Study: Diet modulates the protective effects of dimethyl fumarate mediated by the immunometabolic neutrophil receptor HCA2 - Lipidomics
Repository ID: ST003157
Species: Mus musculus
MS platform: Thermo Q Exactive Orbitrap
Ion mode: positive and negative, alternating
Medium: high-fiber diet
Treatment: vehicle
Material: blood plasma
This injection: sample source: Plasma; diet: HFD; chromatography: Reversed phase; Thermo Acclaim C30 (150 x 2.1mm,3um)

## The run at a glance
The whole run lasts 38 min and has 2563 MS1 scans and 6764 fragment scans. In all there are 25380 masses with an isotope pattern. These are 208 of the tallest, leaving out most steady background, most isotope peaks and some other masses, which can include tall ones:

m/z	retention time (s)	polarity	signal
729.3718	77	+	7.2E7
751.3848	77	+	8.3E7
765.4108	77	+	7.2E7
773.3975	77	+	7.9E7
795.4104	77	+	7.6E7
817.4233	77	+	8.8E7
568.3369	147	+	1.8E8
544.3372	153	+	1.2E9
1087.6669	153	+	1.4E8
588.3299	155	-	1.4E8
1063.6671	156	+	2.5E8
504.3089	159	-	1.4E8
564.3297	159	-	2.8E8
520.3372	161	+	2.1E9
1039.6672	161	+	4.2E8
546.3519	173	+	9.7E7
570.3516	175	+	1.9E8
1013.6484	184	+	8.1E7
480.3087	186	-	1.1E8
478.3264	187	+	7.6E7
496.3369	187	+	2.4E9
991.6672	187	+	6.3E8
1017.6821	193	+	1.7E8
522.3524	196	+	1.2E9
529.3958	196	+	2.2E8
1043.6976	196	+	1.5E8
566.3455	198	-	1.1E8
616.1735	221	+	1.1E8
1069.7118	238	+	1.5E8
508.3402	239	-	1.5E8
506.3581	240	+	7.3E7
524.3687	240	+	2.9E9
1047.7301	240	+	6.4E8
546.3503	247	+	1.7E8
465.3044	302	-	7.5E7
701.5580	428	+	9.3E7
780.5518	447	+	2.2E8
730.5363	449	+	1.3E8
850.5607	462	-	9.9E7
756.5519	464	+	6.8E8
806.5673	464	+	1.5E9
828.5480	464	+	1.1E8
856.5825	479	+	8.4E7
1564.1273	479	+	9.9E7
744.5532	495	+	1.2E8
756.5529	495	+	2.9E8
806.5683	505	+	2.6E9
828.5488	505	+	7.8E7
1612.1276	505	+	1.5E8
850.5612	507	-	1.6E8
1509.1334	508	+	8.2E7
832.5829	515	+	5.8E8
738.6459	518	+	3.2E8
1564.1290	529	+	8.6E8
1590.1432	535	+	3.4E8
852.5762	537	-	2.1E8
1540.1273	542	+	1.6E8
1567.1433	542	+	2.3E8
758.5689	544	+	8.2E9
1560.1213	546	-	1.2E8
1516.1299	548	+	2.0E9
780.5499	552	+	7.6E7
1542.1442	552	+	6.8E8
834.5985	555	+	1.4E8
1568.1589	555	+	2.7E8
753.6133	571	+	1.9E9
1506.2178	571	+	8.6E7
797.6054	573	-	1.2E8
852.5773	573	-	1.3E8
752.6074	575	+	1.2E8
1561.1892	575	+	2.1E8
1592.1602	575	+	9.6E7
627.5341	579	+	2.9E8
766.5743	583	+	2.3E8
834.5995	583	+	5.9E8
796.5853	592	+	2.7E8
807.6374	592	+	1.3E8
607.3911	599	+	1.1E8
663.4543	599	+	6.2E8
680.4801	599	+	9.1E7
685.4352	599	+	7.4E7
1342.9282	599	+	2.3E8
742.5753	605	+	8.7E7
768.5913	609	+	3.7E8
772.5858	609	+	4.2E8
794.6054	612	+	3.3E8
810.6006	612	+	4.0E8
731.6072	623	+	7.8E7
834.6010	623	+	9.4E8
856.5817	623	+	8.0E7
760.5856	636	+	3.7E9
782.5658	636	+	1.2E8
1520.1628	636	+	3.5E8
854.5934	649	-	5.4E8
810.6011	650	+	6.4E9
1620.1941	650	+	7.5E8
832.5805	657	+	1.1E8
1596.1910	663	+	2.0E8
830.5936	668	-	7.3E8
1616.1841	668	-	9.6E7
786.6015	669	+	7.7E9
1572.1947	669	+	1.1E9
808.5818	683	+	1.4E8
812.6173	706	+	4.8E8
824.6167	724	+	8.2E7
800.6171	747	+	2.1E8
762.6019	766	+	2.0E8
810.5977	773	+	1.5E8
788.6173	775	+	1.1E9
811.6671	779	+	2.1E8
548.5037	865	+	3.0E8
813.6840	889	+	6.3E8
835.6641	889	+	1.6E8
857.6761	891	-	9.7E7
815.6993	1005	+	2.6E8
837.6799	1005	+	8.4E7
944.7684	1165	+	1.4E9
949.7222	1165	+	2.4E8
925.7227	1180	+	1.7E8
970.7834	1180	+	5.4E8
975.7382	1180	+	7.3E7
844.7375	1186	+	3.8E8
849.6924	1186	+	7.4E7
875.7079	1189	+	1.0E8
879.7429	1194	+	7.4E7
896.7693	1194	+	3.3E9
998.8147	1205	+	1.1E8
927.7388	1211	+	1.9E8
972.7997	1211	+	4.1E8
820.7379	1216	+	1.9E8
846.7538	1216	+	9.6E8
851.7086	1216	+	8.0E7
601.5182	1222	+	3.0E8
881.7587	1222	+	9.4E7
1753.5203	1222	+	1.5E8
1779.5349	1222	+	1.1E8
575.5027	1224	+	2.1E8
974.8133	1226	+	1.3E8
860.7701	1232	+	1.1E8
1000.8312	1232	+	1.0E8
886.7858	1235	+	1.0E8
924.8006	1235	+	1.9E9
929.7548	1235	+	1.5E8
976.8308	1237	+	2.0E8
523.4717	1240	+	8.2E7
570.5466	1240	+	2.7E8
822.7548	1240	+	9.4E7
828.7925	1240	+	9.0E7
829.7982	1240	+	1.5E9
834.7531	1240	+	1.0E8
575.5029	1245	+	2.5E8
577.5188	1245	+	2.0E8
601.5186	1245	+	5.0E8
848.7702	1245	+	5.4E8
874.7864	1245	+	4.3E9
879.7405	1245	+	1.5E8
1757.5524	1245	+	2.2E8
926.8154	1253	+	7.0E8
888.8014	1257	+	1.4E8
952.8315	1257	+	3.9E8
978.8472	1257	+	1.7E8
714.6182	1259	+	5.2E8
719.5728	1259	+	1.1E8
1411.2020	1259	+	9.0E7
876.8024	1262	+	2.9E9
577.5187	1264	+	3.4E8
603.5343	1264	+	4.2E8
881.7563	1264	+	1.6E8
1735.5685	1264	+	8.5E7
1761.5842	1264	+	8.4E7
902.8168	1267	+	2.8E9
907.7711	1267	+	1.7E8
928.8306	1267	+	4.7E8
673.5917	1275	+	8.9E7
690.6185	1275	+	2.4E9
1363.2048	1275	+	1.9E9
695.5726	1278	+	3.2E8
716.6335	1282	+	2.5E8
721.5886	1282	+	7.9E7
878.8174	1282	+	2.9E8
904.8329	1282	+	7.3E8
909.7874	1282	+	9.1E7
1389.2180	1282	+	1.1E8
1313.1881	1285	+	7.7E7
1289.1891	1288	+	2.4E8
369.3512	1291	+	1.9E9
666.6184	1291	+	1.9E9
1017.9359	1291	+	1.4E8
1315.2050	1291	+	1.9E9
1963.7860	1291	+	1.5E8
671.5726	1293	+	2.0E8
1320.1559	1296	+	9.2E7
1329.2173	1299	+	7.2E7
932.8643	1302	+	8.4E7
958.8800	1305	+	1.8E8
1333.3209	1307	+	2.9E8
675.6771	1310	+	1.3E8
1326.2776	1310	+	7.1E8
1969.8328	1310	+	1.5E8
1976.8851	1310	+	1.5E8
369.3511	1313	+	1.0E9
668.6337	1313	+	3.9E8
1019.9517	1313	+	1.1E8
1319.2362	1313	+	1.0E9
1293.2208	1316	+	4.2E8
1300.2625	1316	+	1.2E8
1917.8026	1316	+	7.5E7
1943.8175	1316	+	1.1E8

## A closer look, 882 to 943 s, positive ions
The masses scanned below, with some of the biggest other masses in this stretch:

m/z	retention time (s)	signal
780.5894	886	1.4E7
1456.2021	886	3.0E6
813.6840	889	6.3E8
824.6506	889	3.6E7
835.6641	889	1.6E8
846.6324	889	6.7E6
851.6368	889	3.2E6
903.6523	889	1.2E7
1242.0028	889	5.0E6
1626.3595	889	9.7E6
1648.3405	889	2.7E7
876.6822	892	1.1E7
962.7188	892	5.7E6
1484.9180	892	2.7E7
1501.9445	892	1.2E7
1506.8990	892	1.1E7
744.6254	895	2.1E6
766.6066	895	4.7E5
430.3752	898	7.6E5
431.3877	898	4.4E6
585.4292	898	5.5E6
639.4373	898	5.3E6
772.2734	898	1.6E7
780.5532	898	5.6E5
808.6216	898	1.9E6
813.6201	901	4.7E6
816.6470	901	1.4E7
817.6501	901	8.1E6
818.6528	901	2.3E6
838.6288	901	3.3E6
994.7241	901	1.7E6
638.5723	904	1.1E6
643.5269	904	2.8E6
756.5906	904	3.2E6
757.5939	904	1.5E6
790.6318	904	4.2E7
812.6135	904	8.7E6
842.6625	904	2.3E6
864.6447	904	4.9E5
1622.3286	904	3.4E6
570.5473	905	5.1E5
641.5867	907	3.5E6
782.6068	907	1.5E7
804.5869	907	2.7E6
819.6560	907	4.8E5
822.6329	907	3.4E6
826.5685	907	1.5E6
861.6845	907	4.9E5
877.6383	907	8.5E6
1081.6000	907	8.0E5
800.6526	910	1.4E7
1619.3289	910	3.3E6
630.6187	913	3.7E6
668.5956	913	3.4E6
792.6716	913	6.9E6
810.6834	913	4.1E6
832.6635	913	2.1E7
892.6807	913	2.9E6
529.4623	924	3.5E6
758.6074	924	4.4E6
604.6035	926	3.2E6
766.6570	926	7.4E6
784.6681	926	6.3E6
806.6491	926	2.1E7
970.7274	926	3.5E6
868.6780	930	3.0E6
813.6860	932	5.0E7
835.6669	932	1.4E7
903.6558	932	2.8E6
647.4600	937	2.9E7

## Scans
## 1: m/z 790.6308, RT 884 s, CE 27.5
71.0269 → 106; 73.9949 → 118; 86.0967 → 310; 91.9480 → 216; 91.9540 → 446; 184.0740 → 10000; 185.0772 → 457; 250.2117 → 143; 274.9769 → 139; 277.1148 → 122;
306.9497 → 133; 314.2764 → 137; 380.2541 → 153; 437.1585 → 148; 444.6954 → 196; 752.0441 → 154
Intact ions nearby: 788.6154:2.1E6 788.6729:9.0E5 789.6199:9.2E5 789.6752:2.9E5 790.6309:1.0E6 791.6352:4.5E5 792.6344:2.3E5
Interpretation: PC 36:0, C44H88NO8P, [M+H]+; phosphatidylcholine by its class-specific fragments. Sum composition; the individual chains are not resolved.
Fragment ions: 184.0740 = C5H15NO4P+

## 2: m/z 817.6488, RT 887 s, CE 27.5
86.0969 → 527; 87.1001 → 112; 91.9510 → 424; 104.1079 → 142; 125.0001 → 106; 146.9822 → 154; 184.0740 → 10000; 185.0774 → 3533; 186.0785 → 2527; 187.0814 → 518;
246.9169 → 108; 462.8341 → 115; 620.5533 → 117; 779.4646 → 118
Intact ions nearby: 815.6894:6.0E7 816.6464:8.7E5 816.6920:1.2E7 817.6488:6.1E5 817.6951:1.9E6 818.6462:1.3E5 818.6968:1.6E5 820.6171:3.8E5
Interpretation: [M+H]+ of PC 38:1, C46H90NO8P. The selected precursor is its M+1 isotope peak. The spectrum may be mixed.

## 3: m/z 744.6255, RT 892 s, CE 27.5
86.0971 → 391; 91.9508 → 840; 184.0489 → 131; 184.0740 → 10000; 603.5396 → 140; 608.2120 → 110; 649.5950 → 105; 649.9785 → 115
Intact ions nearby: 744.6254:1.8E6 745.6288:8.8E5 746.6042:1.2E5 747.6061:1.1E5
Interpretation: A weak lead: PC O-35:0, C43H88NO7P, [M+H-H2O]+.
Fragment ions: 184.0740 = C5H15NO4P+

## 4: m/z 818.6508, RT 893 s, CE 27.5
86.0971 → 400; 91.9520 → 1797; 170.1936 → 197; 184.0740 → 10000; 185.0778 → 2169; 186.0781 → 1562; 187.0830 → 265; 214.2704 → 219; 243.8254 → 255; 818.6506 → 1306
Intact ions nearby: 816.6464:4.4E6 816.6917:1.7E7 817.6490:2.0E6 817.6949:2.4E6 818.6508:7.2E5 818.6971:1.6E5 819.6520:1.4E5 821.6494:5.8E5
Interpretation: Probably PC 38:1, C46H90NO8P, as [M+H]+. The selected precursor is its M+2 isotope peak.

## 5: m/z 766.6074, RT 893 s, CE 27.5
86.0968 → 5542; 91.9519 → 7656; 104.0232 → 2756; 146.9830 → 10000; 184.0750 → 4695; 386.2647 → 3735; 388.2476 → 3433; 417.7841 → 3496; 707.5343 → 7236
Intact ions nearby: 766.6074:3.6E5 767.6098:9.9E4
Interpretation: Best ion formula, uncertain: C43H86NNaO6P+. Another ion of the same compound would help confirm this.
Fragment ions: 707.5343 = C40H77NaO6P+ (C3H9N lost) | 146.9830 = C2H5NaO4P+ | 86.0968 = C5H12N+

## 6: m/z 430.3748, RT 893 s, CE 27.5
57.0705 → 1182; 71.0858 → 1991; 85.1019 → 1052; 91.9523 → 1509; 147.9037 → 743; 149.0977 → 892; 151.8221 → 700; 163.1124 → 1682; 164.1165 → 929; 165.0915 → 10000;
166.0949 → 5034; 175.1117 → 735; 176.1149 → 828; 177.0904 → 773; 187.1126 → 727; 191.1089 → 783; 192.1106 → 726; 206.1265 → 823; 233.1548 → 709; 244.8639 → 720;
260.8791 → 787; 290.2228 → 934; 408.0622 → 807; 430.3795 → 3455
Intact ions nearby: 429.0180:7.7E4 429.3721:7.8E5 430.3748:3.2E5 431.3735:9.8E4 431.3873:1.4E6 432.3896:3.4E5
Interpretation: Ion formula C29H49O2+; adduct and structure open. Class: Prenol lipids. The selected precursor is its M+1 isotope peak.

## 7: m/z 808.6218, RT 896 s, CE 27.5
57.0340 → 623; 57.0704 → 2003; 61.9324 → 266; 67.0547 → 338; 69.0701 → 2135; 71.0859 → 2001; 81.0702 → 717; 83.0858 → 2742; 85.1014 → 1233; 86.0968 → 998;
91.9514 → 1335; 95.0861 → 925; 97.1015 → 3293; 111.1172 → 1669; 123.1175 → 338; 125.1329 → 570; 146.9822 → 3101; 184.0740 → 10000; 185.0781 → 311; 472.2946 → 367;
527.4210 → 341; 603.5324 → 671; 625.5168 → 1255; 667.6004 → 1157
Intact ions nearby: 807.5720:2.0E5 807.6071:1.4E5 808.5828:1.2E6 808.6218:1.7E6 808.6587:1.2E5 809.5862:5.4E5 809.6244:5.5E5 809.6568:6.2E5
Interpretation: Best ion formula, uncertain: C47H87NO7P+. The call may need more than this one scan.
Fragment ions: 184.0740 = C5H15NO4P+ | 125.1329 = C9H17+ | 111.1172 = C8H15+ | 97.1015 = C7H13+ | 95.0861 = C7H11+ | 86.0968 = C5H12N+ | 85.1014 = C6H13+ | 83.0858 = C6H11+ | 81.0702 = C6H9+ | 71.0859 = C5H11+ | 69.0701 = C5H9+ | 57.0704 = C4H9+ | 57.0340 = C3H5O+

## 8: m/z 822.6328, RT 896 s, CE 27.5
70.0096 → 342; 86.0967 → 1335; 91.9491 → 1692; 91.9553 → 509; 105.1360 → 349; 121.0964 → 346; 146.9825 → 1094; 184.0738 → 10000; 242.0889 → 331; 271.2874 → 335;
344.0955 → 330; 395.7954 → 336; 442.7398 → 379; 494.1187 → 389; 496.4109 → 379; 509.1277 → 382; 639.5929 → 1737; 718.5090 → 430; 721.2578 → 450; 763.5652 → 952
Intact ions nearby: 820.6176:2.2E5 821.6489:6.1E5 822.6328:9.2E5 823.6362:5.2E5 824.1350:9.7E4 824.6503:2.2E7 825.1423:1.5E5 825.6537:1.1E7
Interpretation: Best ion formula, uncertain: C46H90NNaO7P+. Another ion of the same compound would help confirm this.
Fragment ions: 763.5652 = C43H81NaO7P+ (C3H9N lost) | 146.9825 = C2H5NaO4P+ | 86.0967 = C5H12N+

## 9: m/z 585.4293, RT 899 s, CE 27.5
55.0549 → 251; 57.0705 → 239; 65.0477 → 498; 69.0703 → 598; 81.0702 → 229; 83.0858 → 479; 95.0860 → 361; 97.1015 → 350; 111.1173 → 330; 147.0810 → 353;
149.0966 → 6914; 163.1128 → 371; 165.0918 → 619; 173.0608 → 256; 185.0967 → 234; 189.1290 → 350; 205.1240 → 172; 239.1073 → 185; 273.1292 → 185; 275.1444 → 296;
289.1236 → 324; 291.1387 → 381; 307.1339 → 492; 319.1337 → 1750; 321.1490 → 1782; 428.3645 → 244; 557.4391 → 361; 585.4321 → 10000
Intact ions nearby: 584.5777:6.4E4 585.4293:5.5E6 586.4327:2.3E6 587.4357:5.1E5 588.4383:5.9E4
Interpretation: Best ion formula, uncertain: C40H57O3+. Class: Prenol lipids. This scan alone may not settle the call.
Fragment ions: 585.4321 = precursor | 557.4391 = C39H57O2+ (CO lost) | 321.1490 = C21H21O3+ | 319.1337 = C21H19O3+ | 307.1339 = C20H19O3+ | 291.1387 = C20H19O2+ | 289.1236 = C20H17O2+ | 275.1444 = C20H19O+ | 189.1290 = C13H17O+ | 165.0918 = C10H13O2+ | 163.1128 = C11H15O+ | 149.0966 = C10H13O+ | 147.0810 = C10H11O+ | 111.1173 = C8H15+ | 97.1015 = C7H13+ | 95.0860 = C7H11+ | 83.0858 = C6H11+ | 69.0703 = C5H9+
Ranked candidates for C40H56O3 [M+H]+: capsanthin, CC(C=CC=C(C)C=CC(=O)C1(C)CC(O)CC1(C)C)=CC=CC=C(C)C=CC=C(C)C=CC1=C(C)CC(O)CC1(C)C 0.29 | something else 0.71

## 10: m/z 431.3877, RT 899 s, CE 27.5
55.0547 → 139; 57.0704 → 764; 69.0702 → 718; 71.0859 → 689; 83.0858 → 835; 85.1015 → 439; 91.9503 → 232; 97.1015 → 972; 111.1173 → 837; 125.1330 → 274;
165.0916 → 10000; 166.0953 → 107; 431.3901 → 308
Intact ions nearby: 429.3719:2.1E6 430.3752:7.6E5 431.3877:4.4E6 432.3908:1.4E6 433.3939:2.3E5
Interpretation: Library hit: alpha-Tocopherol; C29H50O2; [M+H]+; Cc1c(C)c2c(c(C)c1O)CCC(C)(CCCC(C)CCCC(C)CCCC(C)C)O2. Chain, branch and double-bond positions are not determined. Compound class: Prenol lipids.
Fragment ions: 431.3901 = precursor | 165.0916 = C10H13O2+ | 125.1330 = C9H17+ | 111.1173 = C8H15+ | 97.1015 = C7H13+ | 83.0858 = C6H11+ | 71.0859 = C5H11+ | 57.0704 = C4H9+

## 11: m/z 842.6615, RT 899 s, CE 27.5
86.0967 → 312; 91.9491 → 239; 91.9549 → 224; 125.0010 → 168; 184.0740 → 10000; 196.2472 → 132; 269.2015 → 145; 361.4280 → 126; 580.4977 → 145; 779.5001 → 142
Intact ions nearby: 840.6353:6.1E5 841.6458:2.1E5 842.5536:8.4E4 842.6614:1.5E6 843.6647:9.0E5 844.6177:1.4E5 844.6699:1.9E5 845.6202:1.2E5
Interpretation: Fragments are those of a phosphatidylcholine. Mass fits PC 40:2, C48H92NO8P, as [M+H]+.
Fragment ions: 184.0740 = C5H15NO4P+

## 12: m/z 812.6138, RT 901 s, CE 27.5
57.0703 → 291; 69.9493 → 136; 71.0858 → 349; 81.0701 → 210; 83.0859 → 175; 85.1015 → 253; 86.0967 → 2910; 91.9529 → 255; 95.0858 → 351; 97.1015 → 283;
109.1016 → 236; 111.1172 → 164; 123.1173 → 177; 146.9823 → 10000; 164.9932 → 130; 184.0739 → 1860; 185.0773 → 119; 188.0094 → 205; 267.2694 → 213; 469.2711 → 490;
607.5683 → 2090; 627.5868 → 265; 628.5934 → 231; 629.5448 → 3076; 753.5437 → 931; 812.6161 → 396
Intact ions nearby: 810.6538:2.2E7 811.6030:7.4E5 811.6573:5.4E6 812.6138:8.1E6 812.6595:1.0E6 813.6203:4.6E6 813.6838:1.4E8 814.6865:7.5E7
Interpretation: This mass peaks at the same time as that of scan 1, and the two masses fit one molecule, C44H88NO8P, as [M+H]+ there and [M+Na]+ here. That would make the ion C44H88NNaO8P+.
Fragment ions: 812.6161 = precursor | 753.5437 = C41H79NaO8P+ (C3H9N lost) | 146.9823 = C2H5NaO4P+ | 123.1173 = C9H15+ | 111.1172 = C8H15+ | 109.1016 = C8H13+ | 97.1015 = C7H13+ | 95.0858 = C7H11+ | 86.0967 = C5H12N+ | 83.0859 = C6H11+ | 81.0701 = C6H9+ | 71.0858 = C5H11+

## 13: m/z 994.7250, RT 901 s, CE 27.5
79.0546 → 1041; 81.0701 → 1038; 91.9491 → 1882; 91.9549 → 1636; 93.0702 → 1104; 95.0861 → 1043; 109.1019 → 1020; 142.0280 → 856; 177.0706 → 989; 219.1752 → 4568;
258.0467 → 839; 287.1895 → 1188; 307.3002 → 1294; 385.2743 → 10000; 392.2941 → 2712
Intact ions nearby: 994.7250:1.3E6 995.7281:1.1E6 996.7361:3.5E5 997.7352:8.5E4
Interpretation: By mass alone: 109.1019 C8H13+, 95.0861 C7H11+, 93.0702 C7H9+, 81.0701 C6H9+, 79.0546 C6H7+. Formula: undetermined. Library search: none.

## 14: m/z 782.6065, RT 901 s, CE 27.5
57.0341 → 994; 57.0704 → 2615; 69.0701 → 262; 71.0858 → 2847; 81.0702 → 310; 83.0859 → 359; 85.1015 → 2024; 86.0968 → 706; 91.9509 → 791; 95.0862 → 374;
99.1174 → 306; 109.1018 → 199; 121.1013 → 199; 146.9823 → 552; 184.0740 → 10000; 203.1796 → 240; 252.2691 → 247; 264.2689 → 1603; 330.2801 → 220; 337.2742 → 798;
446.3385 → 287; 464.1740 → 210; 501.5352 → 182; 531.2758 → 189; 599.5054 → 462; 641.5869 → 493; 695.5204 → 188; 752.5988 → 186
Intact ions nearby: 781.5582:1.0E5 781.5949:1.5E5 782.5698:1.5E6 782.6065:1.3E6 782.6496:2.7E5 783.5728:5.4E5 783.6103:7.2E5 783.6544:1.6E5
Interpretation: By mass alone: 86.0968 C5H12N+, 85.1015 C6H13+, 71.0858 C5H11+, 57.0704 C4H9+, 57.0341 C3H5O+. Formula: undetermined. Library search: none. The spectrum may be mixed.

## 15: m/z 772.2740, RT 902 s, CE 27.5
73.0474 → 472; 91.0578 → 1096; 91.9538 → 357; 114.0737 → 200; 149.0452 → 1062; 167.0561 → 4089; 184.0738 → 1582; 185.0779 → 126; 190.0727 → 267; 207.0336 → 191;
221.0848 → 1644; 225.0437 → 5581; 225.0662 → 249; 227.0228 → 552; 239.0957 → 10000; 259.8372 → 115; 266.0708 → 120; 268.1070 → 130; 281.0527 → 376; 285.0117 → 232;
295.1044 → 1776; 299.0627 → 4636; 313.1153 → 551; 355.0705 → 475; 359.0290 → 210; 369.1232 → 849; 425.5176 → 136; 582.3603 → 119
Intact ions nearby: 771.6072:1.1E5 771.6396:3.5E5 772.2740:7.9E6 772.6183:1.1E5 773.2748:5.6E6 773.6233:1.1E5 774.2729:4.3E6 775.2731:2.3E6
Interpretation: Reads as siloxane background ion.

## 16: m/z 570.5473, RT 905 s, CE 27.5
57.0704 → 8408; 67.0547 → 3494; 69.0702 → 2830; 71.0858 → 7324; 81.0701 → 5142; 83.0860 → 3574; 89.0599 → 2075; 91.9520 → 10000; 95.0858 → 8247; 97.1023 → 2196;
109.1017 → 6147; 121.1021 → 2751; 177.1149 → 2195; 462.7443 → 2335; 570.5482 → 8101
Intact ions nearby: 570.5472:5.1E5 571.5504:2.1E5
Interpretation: By mass alone: 121.1021 C9H13+, 109.1017 C8H13+, 97.1023 C7H13+, 95.0858 C7H11+, 89.0599 C4H9O2+, 83.0860 C6H11+, 81.0701 C6H9+, 71.0858 C5H11+, 69.0702 C5H9+, 67.0547 C5H7+, 57.0704 C4H9+. Possible markers: 89.0599 (polyethylene glycol unit). Formula: undetermined. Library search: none.

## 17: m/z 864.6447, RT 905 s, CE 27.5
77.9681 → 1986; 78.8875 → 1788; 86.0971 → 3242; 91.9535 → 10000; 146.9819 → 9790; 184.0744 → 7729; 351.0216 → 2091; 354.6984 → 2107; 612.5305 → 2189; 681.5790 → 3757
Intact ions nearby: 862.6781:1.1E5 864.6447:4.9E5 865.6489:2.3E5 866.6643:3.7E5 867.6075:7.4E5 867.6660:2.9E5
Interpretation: Elutes with scan 11, and the two masses fit one molecule, C48H92NO8P, as [M+H]+ there and [M+Na]+ here. The ion is then C48H92NNaO8P+.
Fragment ions: 146.9819 = C2H5NaO4P+ | 86.0971 = C5H12N+

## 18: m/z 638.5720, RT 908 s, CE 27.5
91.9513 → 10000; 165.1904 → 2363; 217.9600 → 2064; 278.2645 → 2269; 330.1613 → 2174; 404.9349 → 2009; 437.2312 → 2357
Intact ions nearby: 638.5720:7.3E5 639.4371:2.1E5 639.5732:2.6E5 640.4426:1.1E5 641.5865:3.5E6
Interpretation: Best ion formula, uncertain: C39H76NO5+. This scan alone may not settle the call. Some main peaks are unassigned, so the spectrum may be mixed.

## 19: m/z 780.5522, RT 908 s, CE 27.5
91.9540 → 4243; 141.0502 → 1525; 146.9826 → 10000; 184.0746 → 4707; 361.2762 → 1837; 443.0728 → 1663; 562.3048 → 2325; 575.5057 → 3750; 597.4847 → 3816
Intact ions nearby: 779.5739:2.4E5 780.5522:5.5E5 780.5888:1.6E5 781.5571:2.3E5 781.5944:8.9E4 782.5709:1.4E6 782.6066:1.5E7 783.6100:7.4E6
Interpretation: A weak lead: PC 34:2, C42H80NO8P, [M+Na]+. Another ion of the same compound would help confirm this.
Fragment ions: 361.2762 = C23H37O3+ | 146.9826 = C2H5NaO4P+

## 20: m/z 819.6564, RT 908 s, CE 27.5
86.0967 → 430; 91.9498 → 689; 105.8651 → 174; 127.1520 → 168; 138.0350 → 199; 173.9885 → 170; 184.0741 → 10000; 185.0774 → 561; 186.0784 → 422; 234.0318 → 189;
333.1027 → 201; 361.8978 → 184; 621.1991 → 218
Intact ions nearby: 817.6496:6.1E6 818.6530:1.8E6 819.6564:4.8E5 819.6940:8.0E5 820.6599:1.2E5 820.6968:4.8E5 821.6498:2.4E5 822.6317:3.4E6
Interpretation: C45H92N2O8P+; most likely C45H88NO8P as [M+NH4]+. No structure assigned. The spectrum may be mixed.
Fragment ions: 184.0741 = C5H15NO4P+ | 86.0967 = C5H12N+

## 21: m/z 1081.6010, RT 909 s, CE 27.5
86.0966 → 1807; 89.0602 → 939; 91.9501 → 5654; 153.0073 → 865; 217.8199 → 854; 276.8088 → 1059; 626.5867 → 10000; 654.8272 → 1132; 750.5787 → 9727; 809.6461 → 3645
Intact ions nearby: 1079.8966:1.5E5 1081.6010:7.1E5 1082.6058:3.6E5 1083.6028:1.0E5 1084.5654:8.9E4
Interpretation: By mass alone: 89.0602 C4H9O2+, 86.0966 C5H12N+. Possible markers: 86.0966 (leucine or isoleucine immonium). Formula: undetermined. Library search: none.

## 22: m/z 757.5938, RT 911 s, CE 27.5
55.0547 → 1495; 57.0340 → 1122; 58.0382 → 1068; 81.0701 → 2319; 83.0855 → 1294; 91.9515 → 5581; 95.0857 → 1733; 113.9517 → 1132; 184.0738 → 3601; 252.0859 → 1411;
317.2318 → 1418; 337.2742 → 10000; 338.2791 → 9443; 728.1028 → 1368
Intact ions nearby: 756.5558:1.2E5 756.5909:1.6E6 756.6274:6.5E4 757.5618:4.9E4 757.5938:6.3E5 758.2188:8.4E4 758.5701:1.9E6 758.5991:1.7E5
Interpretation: Best ion formula, uncertain: C43H83NO7P+. The selected precursor is its M+1 isotope peak.

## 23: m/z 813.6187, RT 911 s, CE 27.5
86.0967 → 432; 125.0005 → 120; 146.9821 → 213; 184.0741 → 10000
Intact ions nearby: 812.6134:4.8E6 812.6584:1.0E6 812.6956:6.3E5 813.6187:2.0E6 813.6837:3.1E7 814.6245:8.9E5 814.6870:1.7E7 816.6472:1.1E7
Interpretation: [M+H]+ of PC 38:3, C46H86NO8P. The selected precursor is its M+1 isotope peak. The spectrum may be mixed.

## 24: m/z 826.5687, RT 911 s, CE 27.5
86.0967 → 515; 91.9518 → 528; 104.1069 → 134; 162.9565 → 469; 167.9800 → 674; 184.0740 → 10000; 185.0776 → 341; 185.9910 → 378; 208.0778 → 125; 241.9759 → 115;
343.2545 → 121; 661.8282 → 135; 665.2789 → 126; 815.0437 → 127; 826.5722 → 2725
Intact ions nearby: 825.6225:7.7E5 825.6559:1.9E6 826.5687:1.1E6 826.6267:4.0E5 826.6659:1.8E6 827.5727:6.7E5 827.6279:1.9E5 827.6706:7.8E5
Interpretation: A weak lead: PC 36:1, C44H86NO8P, [M+K]+. Another ion of the same compound would help confirm this. The spectrum may be mixed.
Fragment ions: 826.5722 = precursor | 162.9565 = C2H5KO4P+ | 86.0967 = C5H12N+

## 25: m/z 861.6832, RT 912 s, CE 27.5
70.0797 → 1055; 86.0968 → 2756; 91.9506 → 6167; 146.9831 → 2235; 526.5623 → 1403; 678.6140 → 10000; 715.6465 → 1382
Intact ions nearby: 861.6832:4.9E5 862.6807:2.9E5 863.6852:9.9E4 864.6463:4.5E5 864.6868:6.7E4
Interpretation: Probably SM 44:3;O2, C49H95N2O6P, as [M+Na]+. Another ion of the same compound would help confirm this.
Fragment ions: 146.9831 = C2H5NaO4P+ | 86.0968 = C5H12N+

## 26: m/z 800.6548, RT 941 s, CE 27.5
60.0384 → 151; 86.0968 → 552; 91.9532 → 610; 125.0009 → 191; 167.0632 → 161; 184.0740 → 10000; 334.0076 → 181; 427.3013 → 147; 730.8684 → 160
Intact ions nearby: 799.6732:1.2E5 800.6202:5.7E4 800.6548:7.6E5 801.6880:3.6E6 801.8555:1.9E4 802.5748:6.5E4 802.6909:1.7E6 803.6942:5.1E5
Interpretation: ether phosphatidylcholine; PC O-38:2; C46H90NO7P; [M+H]+.
Fragment ions: 184.0740 = C5H15NO4P+ | 86.0968 = C5H12N+

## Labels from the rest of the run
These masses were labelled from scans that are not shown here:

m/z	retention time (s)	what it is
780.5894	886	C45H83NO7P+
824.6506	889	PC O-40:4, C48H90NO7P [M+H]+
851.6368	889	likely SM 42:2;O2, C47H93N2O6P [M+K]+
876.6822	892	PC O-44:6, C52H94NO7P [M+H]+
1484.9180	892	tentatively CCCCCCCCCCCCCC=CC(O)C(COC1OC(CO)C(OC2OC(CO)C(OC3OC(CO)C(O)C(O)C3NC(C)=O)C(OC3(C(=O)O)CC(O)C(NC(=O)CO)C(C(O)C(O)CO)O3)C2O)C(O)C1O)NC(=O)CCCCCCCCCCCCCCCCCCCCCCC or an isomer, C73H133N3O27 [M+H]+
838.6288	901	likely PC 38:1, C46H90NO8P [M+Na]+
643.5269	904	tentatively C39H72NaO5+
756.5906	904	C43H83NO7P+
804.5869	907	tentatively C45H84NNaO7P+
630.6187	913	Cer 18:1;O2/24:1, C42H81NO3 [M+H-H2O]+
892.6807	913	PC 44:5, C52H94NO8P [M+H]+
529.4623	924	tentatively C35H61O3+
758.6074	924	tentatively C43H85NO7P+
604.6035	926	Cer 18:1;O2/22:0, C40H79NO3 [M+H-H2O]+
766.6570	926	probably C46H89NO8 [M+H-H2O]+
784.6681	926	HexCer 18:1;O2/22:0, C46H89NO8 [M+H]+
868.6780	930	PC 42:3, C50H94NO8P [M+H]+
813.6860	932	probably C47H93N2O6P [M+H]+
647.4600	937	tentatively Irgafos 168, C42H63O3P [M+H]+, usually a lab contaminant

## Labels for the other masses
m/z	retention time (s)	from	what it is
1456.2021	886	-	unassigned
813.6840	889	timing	probably [M+H]+ of the molecule that gives 851.6368 (likely SM 42:2;O2)
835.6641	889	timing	probably [M+Na]+ of the molecule that gives 851.6368 (likely SM 42:2;O2)
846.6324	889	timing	probably [M+Na]+ of the molecule that gives 824.6506 (PC O-40:4)
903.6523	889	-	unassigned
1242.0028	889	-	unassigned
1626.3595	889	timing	probably [2M+H]+ of the molecule that gives 851.6368 (likely SM 42:2;O2)
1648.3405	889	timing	probably [2M+Na]+ of the molecule that gives 851.6368 (likely SM 42:2;O2)
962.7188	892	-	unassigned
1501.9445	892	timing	probably [M+NH4]+ of the molecule that gives 1484.9180 (C73H133N3O27)
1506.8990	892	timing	probably [M+Na]+ of the molecule that gives 1484.9180 (C73H133N3O27)
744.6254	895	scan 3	tentatively PC O-35:0, C43H88NO7P [M+H-H2O]+
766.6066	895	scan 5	tentatively C43H86NNaO6P+
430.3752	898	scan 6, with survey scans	probably an isotope peak of 429.3718
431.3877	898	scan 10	putatively alpha-Tocopherol or an isomer, C29H50O2 [M+H]+
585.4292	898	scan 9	tentatively C40H57O3+
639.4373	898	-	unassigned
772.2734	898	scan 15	probably a siloxane background ion
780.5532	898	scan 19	tentatively PC 34:2, C42H80NO8P [M+Na]+
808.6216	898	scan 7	tentatively C47H87NO7P+
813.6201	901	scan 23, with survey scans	probably an isotope peak of 812.6135
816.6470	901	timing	probably [M+H]+ of the molecule that gives 838.6288 (likely PC 38:1)
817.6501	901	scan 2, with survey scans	probably an isotope peak of 816.6470
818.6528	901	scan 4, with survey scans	probably an isotope peak of 816.6470
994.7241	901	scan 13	unassigned
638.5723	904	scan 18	tentatively C39H76NO5+ (the spectrum may be mixed)
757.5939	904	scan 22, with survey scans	probably an isotope peak of 756.5906
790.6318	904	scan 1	PC 36:0, C44H88NO8P [M+H]+
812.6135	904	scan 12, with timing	probably [M+Na]+ of the molecule that gives 790.6318 (PC 36:0)
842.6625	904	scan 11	PC 40:2, C48H92NO8P [M+H]+
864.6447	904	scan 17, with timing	probably [M+Na]+ of the molecule that gives 842.6625 (PC 40:2)
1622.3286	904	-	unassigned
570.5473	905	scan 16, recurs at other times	unassigned (perhaps background, or a peak's tail)
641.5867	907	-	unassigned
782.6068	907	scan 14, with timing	probably [M+H]+ of the molecule that gives 804.5869 (tentatively C45H84NO7P)
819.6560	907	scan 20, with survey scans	probably an isotope peak of 816.6470, and not the ion that its scan alone suggests
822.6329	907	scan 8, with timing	probably [M+Na]+ of the molecule that gives 800.6526 (PC O-38:2)
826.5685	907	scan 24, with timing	tentatively PC 36:1, C44H86NO8P [M+K]+ (the spectrum may be mixed), though it may just be [M+2Na-H]+ of the molecule that gives 804.5869 (tentatively C45H84NO7P)
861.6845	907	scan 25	likely SM 44:3;O2, C49H95N2O6P [M+Na]+
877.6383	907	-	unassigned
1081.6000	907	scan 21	unassigned
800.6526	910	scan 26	PC O-38:2, C46H90NO7P [M+H]+
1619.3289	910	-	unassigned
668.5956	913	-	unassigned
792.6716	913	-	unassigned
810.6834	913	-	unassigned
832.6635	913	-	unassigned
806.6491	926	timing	probably [M+Na]+ of the molecule that gives 784.6681 (HexCer 18:1;O2/22:0)
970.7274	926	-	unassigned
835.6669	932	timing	probably [M+Na]+ of the molecule that gives 813.6860 (C47H93N2O6P)
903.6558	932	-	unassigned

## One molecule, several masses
- At 889 s, 2 masses probably come from one molecule, PC O-40:4 (C48H90NO7P): 824.6506 [M+H]+ and 846.6324 [M+Na]+.
- At 889 s, 5 masses probably come from one molecule, likely SM 42:2;O2 (C47H93N2O6P): 851.6368 [M+K]+, 813.6840 [M+H]+, 835.6641 [M+Na]+, 1626.3595 [2M+H]+ and 1648.3405 [2M+Na]+.
- At 892 s, 3 masses probably come from one molecule, tentatively CCCCCCCCCCCCCC=CC(O)C(COC1OC(CO)C(OC2OC(CO)C(OC3OC(CO)C(O)C(O)C3NC(C)=O)C(OC3(C(=O)O)CC(O)C(NC(=O)CO)C(C(O)C(O)CO)O3)C2O)C(O)C1O)NC(=O)CCCCCCCCCCCCCCCCCCCCCCC or an isomer (C73H133N3O27): 1484.9180 [M+H]+, 1506.8990 [M+Na]+ and 1501.9445 [M+NH4]+.
- At 901 s, 2 masses probably come from one molecule, likely PC 38:1 (C46H90NO8P): 838.6288 [M+Na]+ and 816.6470 [M+H]+.
- At 904 s, 2 masses probably come from one molecule, PC 36:0 (C44H88NO8P): 790.6318 [M+H]+ and 812.6135 [M+Na]+.
- At 904 s, 2 masses probably come from one molecule, PC 40:2 (C48H92NO8P): 842.6625 [M+H]+ and 864.6447 [M+Na]+.
- At 907 s, 2 masses probably come from one molecule, C45H84NO7P: 804.5869 [M+Na]+ and 782.6068 [M+H]+.
- At 910 s, 2 masses probably come from one molecule, PC O-38:2 (C46H90NO7P): 800.6526 [M+H]+ and 822.6329 [M+Na]+.
- At 926 s, 2 masses probably come from one molecule, HexCer 18:1;O2/22:0 (C46H89NO8): 784.6681 [M+H]+ and 806.6491 [M+Na]+.
- At 932 s, 2 masses probably come from one molecule, C47H93N2O6P: 813.6860 [M+H]+ and 835.6669 [M+Na]+.